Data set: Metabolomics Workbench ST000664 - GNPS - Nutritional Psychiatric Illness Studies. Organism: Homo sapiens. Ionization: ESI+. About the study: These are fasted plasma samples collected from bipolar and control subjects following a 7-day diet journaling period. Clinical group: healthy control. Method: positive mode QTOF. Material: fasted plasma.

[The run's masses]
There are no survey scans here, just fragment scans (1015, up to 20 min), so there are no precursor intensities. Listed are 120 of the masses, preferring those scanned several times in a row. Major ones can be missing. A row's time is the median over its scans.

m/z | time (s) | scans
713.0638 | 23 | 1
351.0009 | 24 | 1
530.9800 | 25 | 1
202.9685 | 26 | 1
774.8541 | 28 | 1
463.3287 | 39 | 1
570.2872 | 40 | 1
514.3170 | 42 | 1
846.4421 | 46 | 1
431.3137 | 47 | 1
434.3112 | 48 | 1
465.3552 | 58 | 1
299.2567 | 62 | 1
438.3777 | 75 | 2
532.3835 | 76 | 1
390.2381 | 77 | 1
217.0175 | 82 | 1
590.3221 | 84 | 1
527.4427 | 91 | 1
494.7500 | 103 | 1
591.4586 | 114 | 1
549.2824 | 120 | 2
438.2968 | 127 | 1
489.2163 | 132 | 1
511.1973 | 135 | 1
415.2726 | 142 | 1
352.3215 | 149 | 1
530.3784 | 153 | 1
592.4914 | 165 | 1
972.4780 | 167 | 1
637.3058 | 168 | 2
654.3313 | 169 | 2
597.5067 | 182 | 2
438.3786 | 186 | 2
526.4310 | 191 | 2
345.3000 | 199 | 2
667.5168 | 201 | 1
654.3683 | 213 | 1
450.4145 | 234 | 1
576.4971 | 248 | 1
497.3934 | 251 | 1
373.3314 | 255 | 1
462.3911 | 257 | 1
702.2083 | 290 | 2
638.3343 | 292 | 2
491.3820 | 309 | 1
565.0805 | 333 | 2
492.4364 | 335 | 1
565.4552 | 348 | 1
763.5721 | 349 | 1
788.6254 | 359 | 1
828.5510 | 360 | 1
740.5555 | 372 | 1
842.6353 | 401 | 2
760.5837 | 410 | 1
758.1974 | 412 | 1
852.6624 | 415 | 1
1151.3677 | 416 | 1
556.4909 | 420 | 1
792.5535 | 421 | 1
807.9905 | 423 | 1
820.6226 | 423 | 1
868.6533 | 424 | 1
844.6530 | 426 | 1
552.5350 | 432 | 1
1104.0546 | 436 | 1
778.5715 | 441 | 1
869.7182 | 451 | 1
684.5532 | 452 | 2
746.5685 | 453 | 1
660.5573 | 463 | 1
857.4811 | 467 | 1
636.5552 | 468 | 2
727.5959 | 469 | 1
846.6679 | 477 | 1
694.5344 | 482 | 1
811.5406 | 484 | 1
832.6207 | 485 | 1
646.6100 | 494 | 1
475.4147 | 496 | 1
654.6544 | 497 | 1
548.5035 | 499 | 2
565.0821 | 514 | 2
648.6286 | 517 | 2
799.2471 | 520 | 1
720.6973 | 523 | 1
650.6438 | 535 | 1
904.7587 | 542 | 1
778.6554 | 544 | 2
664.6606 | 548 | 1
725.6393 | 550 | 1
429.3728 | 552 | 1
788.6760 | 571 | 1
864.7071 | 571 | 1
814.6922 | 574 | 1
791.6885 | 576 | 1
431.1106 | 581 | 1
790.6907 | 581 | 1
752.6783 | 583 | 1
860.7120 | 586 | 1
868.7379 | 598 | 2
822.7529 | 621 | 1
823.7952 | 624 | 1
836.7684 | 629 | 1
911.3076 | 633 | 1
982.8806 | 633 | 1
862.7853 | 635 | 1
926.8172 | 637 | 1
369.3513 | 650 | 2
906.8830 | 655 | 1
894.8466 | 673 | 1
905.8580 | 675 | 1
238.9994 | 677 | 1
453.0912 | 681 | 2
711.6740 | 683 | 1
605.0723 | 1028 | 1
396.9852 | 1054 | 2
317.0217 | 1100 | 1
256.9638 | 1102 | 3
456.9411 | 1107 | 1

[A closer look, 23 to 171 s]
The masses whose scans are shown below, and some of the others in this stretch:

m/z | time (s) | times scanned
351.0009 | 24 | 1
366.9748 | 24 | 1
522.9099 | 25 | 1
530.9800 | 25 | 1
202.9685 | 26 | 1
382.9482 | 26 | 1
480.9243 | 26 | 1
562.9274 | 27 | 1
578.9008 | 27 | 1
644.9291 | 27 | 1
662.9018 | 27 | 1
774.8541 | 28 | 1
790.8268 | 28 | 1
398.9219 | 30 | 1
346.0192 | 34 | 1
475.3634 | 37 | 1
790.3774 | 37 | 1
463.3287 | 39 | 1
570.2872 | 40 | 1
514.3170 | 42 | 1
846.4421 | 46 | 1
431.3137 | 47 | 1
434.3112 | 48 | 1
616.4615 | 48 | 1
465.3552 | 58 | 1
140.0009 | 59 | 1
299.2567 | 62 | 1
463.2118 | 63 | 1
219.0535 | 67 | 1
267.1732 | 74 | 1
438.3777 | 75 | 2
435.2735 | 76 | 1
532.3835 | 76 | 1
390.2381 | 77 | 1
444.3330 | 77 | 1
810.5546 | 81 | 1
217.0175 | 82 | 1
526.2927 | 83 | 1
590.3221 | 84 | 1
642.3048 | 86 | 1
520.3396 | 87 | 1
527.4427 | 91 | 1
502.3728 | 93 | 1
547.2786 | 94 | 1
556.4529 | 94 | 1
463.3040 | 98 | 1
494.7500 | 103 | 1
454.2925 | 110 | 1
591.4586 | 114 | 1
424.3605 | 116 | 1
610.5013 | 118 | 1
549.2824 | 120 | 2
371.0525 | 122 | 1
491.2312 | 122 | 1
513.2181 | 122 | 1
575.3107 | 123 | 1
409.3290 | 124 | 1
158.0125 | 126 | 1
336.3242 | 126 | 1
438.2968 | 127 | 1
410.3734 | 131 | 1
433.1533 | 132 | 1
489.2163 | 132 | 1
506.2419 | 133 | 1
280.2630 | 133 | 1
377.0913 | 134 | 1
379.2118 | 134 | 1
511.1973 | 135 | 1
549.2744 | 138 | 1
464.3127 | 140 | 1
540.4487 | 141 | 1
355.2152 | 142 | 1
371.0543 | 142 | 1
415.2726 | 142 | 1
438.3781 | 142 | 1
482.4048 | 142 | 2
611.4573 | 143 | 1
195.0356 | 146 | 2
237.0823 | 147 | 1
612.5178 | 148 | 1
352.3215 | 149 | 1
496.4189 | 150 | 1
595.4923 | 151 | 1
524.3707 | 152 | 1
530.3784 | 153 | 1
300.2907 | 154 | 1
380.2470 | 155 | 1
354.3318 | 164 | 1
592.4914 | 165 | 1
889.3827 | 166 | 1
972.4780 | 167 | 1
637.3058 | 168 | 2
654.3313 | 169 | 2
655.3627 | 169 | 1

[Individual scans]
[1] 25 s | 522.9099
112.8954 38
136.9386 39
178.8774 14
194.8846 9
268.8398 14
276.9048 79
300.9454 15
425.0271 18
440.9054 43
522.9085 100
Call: Likely inorganic or metal-containing ion. (p = 0.65)

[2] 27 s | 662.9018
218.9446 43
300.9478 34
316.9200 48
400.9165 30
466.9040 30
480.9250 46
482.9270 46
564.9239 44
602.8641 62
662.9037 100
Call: Likely inorganic or metal-containing ion. (p = 0.65)

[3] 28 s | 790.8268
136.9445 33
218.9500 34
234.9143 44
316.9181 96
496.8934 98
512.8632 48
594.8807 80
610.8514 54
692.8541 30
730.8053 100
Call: Precursor loses C2H4O2 to 730.8053, H3PO4 to 692.8541.

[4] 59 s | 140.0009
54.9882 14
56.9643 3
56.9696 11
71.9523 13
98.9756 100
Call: Likely inorganic or metal-containing ion. (p = 0.80)

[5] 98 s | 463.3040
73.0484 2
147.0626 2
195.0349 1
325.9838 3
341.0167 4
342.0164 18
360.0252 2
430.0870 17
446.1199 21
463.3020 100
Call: The ion is C25H44NaO6+. Another ion of the same compound would help confirm this.

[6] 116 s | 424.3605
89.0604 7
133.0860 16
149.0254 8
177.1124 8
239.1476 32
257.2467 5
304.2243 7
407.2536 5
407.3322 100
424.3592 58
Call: Ranked ion formulas (unconfirmed): C26H50NOS+, score 0.32. Small ions: 89.0604 C4H9O2+.

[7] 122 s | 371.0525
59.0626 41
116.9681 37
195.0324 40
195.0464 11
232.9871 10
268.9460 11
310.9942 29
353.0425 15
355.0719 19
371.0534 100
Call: Likely metal adduct ion. A better scan would help confirm this. (p = 0.67)

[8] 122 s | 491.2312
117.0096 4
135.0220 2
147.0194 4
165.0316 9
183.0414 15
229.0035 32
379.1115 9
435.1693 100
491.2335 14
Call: Tentative composition C23H41O7P2+. (p = 0.59). Class: Benzene and substituted derivatives.
Peaks:
  165.0316 C5H10O4P+
  229.0035 C5H11O6P2+
  435.1693 C19H33O7P2+ loss of C4H8
  491.2335 C23H41O7P2+ precursor

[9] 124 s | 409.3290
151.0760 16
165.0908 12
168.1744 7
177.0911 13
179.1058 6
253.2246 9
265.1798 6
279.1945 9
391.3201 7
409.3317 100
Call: Tentative composition C25H45O4+. A better scan would help confirm this.

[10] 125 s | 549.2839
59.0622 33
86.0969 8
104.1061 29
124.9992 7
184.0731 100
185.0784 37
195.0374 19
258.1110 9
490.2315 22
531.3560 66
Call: Small ions: 104.1061 C5H14NO+, 86.0969 C5H12N+.

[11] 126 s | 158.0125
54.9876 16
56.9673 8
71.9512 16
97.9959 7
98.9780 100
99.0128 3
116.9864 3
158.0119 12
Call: Likely inorganic or metal-containing ion. (p = 0.80)

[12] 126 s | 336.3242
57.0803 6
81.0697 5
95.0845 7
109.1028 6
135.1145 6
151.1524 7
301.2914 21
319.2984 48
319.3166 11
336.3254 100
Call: Tentative composition C22H42NO+. A better scan would help confirm this.

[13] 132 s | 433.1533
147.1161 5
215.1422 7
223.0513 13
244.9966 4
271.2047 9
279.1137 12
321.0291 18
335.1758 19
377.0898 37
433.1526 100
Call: Ranked ion formulas (unconfirmed): C24H27NaO4P+, score 0.13. Precursor loses C4H8 to 377.0898, H3PO4 to 335.1758. Small ions: 147.1161 C11H15+.

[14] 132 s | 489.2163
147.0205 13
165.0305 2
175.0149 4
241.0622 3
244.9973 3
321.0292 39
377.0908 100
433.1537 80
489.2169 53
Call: Tentative composition C23H39O7P2+. Another ion of the same compound would help confirm this. (p = 0.80).
Peaks:
  147.0205 C5H8O3P+
  321.0292 C11H15O7P2+
  377.0908 C15H23O7P2+
  433.1537 C19H31O7P2+ loss of C4H8
  489.2169 C23H39O7P2+ precursor

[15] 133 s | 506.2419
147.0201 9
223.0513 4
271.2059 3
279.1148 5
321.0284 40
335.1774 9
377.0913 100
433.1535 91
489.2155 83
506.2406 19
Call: Likely formula C23H38O7P2 ([M+NH4]+, ion C23H42NO7P2+). (p = 0.81).
Ranked candidates for C23H38O7P2 [M+NH4]+:
  CC(C)(C)c1cc(C(C)(C)C)c(OP2OCC3(CO2)COP(=O)(O)OC3)c(C(C)(C)C)c1 (in silico): 18%
  not listed: 82%
Peaks:
  147.0201 C5H8O3P+
  223.0513 C11H12O3P+
  279.1148 C15H20O3P+
  321.0284 C11H15O7P2+
  335.1774 C19H28O3P+
  377.0913 C15H23O7P2+
  433.1535 C19H31O7P2+ loss of C4H11N
  489.2155 C23H39O7P2+ loss of NH3
  506.2406 C23H42NO7P2+ precursor

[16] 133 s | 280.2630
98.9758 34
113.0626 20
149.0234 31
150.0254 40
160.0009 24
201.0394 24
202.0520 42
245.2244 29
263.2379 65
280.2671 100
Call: Precursor loses NH3 to 263.2379.

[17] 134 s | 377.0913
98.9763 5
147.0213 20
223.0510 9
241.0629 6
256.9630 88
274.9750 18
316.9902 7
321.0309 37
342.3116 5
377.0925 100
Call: Reads as iron adduct ion (FeC17H23NO5+). (p = 0.82)

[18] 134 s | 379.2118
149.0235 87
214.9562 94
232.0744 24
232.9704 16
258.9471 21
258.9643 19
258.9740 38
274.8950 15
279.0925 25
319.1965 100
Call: Tentative composition C21H31O6+. A better scan would help confirm this. Some main peaks are unassigned, so the spectrum may be mixed.

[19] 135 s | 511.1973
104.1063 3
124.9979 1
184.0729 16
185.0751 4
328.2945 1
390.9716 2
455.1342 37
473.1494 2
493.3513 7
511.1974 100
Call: Elutes with scan 15, and together they fit one molecule, C23H38O7P2, as [M+NH4]+ there and [M+Na]+ here. Without that clue: Precursor loses C4H8 to 455.1342. Small ions: 104.1063 C5H14NO+.

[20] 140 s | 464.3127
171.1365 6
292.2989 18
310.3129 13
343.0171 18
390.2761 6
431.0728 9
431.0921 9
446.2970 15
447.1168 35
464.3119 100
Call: The ion is C23H47NO6P+. A better scan would help confirm this.

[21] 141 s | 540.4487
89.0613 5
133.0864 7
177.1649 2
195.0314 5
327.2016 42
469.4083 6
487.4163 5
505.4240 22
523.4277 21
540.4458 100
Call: Tentative composition C28H62NO8+. A better scan would help confirm this.

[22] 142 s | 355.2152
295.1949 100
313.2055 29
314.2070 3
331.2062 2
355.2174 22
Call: Precursor loses C2H2O to 313.2055, C2H4O2 to 295.1949.

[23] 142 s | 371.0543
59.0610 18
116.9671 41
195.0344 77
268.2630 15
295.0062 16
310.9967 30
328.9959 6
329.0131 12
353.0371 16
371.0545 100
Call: Likely metal adduct ion. (p = 0.78)

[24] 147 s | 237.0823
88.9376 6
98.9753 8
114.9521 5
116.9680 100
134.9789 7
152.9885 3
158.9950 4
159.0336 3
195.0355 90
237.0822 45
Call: Likely inorganic or metal-containing ion. (p = 0.93)

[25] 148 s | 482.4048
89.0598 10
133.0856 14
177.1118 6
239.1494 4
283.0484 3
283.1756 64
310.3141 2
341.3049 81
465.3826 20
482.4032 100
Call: Tentative composition C25H56NO7+. A better scan would help confirm this.

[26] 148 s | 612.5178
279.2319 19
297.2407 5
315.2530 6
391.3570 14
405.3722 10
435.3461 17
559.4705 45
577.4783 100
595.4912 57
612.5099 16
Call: Likely formula C36H66O6 ([M+NH4]+, ion C36H70NO6+). (p = 0.86).
Peaks:
  279.2319 C18H31O2+
  315.2530 C18H35O4+
  391.3570 C26H47O2+
  405.3722 C27H49O2+
  559.4705 C36H63O4+ loss of 2 H2O + NH3
  595.4912 C36H67O6+ loss of NH3

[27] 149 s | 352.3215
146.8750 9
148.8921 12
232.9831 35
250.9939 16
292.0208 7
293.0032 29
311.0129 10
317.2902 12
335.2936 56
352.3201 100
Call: Tentative composition C22H42NO2+. A better scan would help confirm this.

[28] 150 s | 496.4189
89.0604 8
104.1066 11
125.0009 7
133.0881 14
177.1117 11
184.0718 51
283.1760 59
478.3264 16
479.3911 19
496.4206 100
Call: Small ions: 104.1066 C5H14NO+, 89.0604 C4H9O2+.

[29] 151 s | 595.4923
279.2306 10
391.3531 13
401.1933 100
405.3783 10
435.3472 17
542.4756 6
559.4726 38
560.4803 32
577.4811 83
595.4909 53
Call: Comes out with scan 26, and the two masses fit one molecule, C36H66O6, as [M+NH4]+ there and [M+H]+ here. The ion is then C36H67O6+.
Peaks:
  279.2306 C18H31O2+
  435.3472 C27H47O4+
  559.4726 C36H63O4+ loss of 2 H2O
  560.4803 C36H64O4+•
  577.4811 C36H65O5+ loss of H2O
  595.4909 C36H67O6+ precursor

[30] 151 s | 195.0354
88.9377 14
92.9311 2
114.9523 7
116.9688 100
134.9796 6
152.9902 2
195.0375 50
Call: Likely inorganic or metal-containing ion. (p = 0.80)

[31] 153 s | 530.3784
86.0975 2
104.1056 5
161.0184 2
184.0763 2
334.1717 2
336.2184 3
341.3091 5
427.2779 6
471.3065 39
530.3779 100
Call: Precursor loses C3H9N to 471.3065. Small ions: 86.0975 C5H12N+.

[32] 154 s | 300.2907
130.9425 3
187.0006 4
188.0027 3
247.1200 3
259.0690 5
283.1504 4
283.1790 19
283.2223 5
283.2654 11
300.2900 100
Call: The ion is C18H38NO2+. A better scan would help confirm this.

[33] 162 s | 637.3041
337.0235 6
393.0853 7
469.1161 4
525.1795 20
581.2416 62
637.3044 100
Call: Tentative composition C33H51O8P2+. Another ion of the same compound would help confirm this. (p = 0.76).
Peaks:
  337.0235 C11H15O8P2+
  393.0853 C15H23O8P2+
  469.1161 C21H27O8P2+
  525.1795 C25H35O8P2+
  581.2416 C29H43O8P2+ loss of C4H8
  637.3044 C33H51O8P2+ precursor

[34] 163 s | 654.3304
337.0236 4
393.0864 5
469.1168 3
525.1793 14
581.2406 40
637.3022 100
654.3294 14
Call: [M+NH4]+ of C33H50O8P2; best candidate, uncertain: CC(C)(C)c1ccc(OP2(=O)OCC3(CO2)COP(=O)(Oc2ccc(C(C)(C)C)cc2C(C)(C)C)OC3)c(C(C)(C)C)c1. (p = 0.63).
Ranked candidates for C33H50O8P2 [M+NH4]+:
  CC(C)(C)c1ccc(OP2(=O)OCC3(CO2)COP(=O)(Oc2ccc(C(C)(C)C)cc2C(C)(C)C)OC3)c(C(C)(C)C)c1: 63%
  not listed: 37%
Peaks:
  393.0864 C15H23O8P2+
  525.1793 C25H35O8P2+
  581.2406 C29H43O8P2+ loss of C4H11N
  637.3022 C33H51O8P2+ loss of NH3
  654.3294 C33H54NO8P2+ precursor

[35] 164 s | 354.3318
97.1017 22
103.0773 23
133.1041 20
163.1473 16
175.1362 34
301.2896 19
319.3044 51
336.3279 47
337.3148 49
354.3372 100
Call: Small ions: 97.1017 C7H13+.

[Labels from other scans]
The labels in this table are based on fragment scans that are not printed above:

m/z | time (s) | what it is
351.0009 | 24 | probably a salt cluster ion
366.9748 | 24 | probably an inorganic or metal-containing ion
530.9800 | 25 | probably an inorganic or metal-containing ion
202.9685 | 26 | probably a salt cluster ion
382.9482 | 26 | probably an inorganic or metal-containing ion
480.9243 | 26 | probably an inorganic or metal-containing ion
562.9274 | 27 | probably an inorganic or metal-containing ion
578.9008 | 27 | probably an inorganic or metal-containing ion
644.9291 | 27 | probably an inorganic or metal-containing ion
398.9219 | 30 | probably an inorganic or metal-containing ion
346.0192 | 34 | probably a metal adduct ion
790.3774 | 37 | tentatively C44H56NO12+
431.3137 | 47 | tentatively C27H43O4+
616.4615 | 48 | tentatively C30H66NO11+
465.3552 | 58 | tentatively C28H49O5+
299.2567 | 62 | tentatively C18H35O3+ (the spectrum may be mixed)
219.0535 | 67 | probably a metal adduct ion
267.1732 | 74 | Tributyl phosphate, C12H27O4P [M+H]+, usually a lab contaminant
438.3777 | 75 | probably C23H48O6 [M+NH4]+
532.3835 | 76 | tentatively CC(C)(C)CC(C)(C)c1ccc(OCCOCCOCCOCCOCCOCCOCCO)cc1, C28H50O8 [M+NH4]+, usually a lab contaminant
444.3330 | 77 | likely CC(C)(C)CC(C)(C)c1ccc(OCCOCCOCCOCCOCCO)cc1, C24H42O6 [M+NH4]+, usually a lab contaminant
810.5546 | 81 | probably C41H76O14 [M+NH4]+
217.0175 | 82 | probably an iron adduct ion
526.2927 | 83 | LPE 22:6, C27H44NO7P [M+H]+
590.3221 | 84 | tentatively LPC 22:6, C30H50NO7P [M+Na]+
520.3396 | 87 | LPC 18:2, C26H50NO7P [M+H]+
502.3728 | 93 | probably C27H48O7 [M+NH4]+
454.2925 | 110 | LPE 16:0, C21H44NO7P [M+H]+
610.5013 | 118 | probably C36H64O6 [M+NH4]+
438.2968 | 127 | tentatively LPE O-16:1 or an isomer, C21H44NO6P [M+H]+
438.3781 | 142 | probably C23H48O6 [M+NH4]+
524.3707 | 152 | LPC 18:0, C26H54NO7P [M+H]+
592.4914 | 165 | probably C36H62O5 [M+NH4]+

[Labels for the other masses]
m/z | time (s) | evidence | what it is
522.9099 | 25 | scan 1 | probably an inorganic or metal-containing ion
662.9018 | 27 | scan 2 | probably an inorganic or metal-containing ion
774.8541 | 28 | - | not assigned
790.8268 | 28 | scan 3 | not assigned
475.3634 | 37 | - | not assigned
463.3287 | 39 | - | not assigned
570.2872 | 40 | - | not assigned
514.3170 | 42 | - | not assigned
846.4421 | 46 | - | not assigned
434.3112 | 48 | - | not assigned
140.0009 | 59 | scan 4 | probably an inorganic or metal-containing ion
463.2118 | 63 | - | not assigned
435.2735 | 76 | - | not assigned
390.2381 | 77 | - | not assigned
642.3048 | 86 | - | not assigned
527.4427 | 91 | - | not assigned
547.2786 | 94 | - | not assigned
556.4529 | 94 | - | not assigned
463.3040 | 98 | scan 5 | probably C25H44NaO6+
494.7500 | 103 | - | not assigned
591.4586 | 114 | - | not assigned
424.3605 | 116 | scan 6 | not assigned
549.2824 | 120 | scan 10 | not assigned
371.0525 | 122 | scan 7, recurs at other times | probably a metal adduct ion (perhaps background, or a peak's tail)
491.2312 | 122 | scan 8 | tentatively C23H41O7P2+
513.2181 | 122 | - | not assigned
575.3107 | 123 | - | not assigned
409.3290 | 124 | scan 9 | tentatively C25H45O4+
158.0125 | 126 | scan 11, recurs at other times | probably an inorganic or metal-containing ion (perhaps background, or a peak's tail)
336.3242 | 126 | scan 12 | tentatively C22H42NO+
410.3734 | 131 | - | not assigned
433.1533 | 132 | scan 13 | not assigned
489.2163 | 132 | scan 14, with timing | probably [M+H]+ of the molecule that gives 506.2419 (C23H38O7P2)
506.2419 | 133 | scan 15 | probably C23H38O7P2 [M+NH4]+
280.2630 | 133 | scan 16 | not assigned
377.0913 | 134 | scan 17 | probably an iron adduct ion
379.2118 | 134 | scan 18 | tentatively C21H31O6+ (the spectrum may be mixed)
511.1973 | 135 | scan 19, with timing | probably [M+Na]+ of the molecule that gives 506.2419 (C23H38O7P2)
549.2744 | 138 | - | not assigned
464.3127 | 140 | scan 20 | probably C23H47NO6P+
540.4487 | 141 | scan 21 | tentatively C28H62NO8+
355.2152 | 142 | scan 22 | not assigned
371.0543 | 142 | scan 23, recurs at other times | probably a metal adduct ion (perhaps background, or a peak's tail)
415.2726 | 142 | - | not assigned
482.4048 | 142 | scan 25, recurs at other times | tentatively C25H56NO7+ (perhaps background, or a peak's tail)
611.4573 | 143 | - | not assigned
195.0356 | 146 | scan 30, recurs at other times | probably an inorganic or metal-containing ion (perhaps background, or a peak's tail)
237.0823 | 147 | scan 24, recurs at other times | probably an inorganic or metal-containing ion (perhaps background, or a peak's tail)
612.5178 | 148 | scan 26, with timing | probably [M+NH4]+ of the molecule that gives 595.4923 (C36H66O6)
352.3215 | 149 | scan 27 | tentatively C22H42NO2+
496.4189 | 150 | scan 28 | not assigned
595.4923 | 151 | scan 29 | probably C36H66O6 [M+H]+
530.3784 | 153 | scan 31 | not assigned
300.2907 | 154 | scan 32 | probably C18H38NO2+
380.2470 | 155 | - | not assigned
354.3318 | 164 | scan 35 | not assigned
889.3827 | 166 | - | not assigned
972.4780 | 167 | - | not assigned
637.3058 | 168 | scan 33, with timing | probably [M+H]+ of the molecule that gives 654.3313 (C33H50O8P2), usually a lab contaminant
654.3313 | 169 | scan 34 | tentatively CC(C)(C)c1ccc(OP2(=O)OCC3(CO2)COP(=O)(Oc2ccc(C(C)(C)C)cc2C(C)(C)C)OC3)c(C(C)(C)C)c1, C33H50O8P2 [M+NH4]+, usually a lab contaminant
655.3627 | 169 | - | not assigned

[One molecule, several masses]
- At 133 s, 3 masses probably come from one molecule, C23H38O7P2: 506.2419 [M+NH4]+, 489.2163 [M+H]+ and 511.1973 [M+Na]+.
- At 151 s, 2 masses probably come from one molecule, C36H66O6: 595.4923 [M+H]+ and 612.5178 [M+NH4]+.
- At 169 s, 2 masses probably come from one molecule, tentatively CC(C)(C)c1ccc(OP2(=O)OCC3(CO2)COP(=O)(Oc2ccc(C(C)(C)C)cc2C(C)(C)C)OC3)c(C(C)(C)C)c1 (C33H50O8P2), usually a lab contaminant: 654.3313 [M+NH4]+ and 637.3058 [M+H]+.